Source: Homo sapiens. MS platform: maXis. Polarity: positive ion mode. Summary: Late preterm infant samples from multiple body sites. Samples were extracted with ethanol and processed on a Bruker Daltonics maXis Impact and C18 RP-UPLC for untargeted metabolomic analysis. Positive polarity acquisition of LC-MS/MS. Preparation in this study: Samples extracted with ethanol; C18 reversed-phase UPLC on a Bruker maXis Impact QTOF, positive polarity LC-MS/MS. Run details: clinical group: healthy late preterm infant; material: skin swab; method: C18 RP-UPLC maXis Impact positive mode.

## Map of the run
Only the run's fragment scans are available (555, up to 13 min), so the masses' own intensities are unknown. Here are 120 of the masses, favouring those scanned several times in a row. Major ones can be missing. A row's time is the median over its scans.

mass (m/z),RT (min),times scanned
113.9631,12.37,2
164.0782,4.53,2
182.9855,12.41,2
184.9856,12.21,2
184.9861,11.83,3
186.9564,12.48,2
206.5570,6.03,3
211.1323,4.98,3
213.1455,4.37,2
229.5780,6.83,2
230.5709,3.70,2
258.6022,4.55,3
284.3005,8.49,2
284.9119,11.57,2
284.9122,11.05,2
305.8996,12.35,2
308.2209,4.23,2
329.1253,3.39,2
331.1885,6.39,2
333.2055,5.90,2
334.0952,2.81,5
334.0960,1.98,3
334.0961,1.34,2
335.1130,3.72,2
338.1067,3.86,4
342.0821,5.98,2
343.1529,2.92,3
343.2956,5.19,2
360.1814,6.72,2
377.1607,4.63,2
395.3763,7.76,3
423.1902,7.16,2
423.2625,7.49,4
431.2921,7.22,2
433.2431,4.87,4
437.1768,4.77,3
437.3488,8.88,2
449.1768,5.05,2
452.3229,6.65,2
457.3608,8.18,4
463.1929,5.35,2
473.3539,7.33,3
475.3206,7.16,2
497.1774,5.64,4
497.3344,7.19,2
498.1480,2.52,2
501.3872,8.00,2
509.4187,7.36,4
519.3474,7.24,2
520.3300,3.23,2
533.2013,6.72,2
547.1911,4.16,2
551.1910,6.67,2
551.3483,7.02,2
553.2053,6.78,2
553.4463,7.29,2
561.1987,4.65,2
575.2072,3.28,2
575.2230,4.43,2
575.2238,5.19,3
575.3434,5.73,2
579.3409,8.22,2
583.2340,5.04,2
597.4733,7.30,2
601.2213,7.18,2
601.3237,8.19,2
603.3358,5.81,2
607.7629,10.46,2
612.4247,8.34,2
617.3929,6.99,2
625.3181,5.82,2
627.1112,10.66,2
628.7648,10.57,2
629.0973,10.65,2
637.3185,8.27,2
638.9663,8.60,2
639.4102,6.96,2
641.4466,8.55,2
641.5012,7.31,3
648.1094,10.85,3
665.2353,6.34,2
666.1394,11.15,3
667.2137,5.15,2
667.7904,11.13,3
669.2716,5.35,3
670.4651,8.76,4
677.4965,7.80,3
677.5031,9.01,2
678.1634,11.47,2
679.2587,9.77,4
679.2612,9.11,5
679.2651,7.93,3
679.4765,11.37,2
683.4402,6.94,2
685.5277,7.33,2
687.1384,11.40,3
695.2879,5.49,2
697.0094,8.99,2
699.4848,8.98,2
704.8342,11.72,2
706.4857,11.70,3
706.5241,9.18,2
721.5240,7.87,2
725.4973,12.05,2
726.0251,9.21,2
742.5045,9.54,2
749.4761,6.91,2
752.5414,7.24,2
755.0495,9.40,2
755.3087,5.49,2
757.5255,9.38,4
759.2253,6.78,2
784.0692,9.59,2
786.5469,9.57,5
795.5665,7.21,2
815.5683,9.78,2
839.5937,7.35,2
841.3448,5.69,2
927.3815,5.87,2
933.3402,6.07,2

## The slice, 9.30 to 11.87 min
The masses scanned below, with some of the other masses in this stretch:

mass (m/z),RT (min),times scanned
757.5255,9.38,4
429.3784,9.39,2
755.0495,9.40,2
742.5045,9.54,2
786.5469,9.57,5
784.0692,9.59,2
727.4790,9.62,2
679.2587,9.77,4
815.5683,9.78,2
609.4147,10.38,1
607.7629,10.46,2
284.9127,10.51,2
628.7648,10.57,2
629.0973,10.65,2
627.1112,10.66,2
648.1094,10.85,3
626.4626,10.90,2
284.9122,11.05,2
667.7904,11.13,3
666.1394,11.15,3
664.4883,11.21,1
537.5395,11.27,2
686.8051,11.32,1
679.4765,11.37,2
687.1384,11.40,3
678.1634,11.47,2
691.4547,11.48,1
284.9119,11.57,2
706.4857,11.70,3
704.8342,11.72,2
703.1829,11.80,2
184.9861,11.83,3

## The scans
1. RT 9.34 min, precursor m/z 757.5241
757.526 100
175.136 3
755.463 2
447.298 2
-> Ion formula probably C42H75N2NaO6P+. This ion alone may not settle the call. Estimated probability 0.86.

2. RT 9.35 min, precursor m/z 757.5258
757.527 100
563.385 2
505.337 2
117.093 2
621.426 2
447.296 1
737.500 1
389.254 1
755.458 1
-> Ion formula probably C42H75N2NaO6P+. This ion alone may not settle the call. Estimated probability 0.86.

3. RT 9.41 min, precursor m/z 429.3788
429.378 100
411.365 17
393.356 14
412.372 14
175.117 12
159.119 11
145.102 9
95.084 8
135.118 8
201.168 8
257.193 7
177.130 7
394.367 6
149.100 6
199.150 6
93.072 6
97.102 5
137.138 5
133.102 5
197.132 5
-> Ion C29H49O2+, likely [M+H]+ of C29H48O2; structure open. This scan alone may not settle the call. Estimated probability 0.82.
Structure candidates for C29H48O2 [M+H]+, most likely first: CCC(CCC(C)C1CCC2C3C(=O)C=C4CC(O)CCC4(C)C3CCC12C)C(C)C, p=27%; CCC(CCC(C)C1CCC2C3C(C=O)=C4CC(O)CCC4(C)C3CCC12C)C(C)C, p=8%; Stigmastane-3,6-dione, CCC(CCC(C)C1CCC2C3CC(=O)C4CC(=O)CCC4(C)C3CCC12C)C(C)C, p=4%; CCC(CCC(C)C1CCC2C3C(=O)C(=O)C4CCCCC4(C)C3CCC12C)C(C)C, p=3%; not listed, p=58%
Annotated peaks: m/z 93.072 C7H9+; m/z 95.084 C7H11+; m/z 97.102 C7H13+; m/z 133.102 C10H13+; m/z 135.118 C10H15+; m/z 145.102 C11H13+; m/z 197.132 C15H17+; m/z 199.150 C15H19+; m/z 257.193 C18H25O+ loss of C11H24O; m/z 393.356 C29H45+ loss of 2 H2O; m/z 411.365 C29H47O+ loss of H2O; m/z 429.378 C29H49O2+ precursor

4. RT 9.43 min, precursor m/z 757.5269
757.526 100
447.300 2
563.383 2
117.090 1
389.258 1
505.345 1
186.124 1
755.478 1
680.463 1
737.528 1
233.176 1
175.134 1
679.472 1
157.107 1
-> Ion formula probably C42H75N2NaO6P+. This ion alone may not settle the call. Estimated probability 0.87.
Annotated peaks: m/z 117.090 C6H13O2+; m/z 186.124 C11H17NNa+; m/z 757.526 C42H75N2NaO6P+ precursor

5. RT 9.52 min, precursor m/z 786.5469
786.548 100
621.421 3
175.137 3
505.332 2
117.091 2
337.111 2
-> A weak lead: PC O-36:6, C44H78NO7P, [M+Na]+. This ion alone may not settle the call. Estimated probability 0.64.
Annotated peaks: m/z 117.091 C6H13O2+; m/z 786.548 C44H78NNaO7P+ precursor

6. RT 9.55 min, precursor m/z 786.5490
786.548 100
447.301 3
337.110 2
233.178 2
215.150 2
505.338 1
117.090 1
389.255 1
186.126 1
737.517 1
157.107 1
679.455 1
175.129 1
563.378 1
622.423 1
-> A weak lead: PC O-36:6, C44H78NO7P, [M+Na]+. This ion alone may not settle the call. Estimated probability 0.55.
Annotated peaks: m/z 117.090 C6H13O2+; m/z 786.548 C44H78NNaO7P+ precursor

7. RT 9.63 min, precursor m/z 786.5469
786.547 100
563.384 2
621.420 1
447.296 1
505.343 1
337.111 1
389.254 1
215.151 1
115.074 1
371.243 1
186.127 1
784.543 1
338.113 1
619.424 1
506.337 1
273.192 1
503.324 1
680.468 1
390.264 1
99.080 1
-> A weak lead: PC O-36:6, C44H78NO7P, [M+Na]+. This ion alone may not settle the call. Estimated probability 0.66.
Annotated peaks: m/z 99.080 C6H11O+; m/z 115.074 C6H11O2+; m/z 786.547 C44H78NNaO7P+ precursor

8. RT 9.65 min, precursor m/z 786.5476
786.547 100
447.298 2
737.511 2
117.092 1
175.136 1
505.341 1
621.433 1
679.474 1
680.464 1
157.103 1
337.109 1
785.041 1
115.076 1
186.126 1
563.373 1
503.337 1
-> A weak lead: PC O-36:6, C44H78NO7P, [M+Na]+. This ion alone may not settle the call. Estimated probability 0.67.
Annotated peaks: m/z 115.076 C6H11O2+; m/z 117.092 C6H13O2+; m/z 157.103 C12H13+; m/z 447.298 C25H45NaO3P+; m/z 786.547 C44H78NNaO7P+ precursor

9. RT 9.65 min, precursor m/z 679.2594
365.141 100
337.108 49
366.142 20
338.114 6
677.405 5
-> Candidate ion formulas, none certain: C33H43O15+ 0.26. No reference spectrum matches.

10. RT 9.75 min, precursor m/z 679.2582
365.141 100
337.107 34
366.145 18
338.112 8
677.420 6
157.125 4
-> Candidate ion formulas, none certain: C33H43O15+ 0.32; C40H39O10+ 0.16. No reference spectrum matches.

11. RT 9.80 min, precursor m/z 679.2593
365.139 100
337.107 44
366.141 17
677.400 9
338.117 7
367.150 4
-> Candidate ion formulas, none certain: C33H43O15+ 0.24. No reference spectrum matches.

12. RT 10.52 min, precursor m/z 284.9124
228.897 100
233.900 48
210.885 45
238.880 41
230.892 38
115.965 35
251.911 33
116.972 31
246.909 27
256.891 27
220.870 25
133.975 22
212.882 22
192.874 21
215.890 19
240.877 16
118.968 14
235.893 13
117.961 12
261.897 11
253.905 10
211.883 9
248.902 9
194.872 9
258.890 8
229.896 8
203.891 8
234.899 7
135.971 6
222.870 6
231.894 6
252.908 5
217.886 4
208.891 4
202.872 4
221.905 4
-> Reads as inorganic or metal-containing ion. Estimated probability 0.80.

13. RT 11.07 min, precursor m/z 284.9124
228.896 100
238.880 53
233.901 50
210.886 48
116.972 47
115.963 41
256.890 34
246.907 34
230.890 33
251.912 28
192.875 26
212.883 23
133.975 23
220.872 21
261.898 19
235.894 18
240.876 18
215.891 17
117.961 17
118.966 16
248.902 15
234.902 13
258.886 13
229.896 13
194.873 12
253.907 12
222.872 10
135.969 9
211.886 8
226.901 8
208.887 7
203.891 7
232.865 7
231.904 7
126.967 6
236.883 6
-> Reads as inorganic or metal-containing ion. Estimated probability 0.80.

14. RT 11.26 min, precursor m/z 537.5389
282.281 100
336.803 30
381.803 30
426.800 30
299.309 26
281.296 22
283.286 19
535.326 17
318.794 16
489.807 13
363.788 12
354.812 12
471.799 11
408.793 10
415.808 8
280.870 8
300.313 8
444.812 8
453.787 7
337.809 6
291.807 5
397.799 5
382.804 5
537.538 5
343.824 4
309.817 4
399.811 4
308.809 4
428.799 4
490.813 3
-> Tentatively N-[2-(hexadecanoylamino)ethyl]hexadecanamide, CCCCCCCCCCCCCCCC(=O)NCCNC(=O)CCCCCCCCCCCCCCC or a related isomer (C34H68N2O2, [M+H]+). Some main peaks are unassigned, so the spectrum may be mixed.

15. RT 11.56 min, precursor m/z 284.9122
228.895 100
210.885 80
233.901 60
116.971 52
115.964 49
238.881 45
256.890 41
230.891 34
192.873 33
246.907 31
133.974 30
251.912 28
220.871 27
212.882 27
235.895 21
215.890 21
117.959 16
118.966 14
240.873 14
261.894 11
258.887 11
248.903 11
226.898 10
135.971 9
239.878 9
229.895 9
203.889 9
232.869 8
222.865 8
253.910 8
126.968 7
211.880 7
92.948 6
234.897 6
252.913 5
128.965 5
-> Reads as inorganic or metal-containing ion. Estimated probability 0.80.

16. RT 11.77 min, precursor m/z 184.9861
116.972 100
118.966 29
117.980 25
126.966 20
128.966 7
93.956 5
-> Reads as inorganic or metal-containing ion. Estimated probability 0.80.

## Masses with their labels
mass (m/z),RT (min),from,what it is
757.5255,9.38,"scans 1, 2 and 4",tentatively C42H75N2NaO6P+
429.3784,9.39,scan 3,probably C29H48O2 [M+H]+
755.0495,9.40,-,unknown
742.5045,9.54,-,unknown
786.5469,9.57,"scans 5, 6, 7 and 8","tentatively PC O-36:6, C44H78NO7P [M+Na]+"
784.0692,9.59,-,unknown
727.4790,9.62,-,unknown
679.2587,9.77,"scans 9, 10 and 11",unknown
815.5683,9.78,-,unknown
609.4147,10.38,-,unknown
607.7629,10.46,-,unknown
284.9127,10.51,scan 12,probably an inorganic or metal-containing ion
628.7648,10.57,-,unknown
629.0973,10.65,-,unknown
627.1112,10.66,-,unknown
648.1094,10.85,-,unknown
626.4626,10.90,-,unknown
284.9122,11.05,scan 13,probably an inorganic or metal-containing ion
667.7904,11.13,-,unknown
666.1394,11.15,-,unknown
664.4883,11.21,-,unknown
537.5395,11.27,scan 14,"tentatively N-[2-(hexadecanoylamino)ethyl]hexadecanamide or an isomer, C34H68N2O2 [M+H]+ (the spectrum may be mixed), usually a lab contaminant"
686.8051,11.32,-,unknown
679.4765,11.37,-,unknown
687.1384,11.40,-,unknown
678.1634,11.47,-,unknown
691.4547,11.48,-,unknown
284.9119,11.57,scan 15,probably an inorganic or metal-containing ion
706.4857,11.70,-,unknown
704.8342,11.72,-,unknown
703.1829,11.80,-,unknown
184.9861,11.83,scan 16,probably an inorganic or metal-containing ion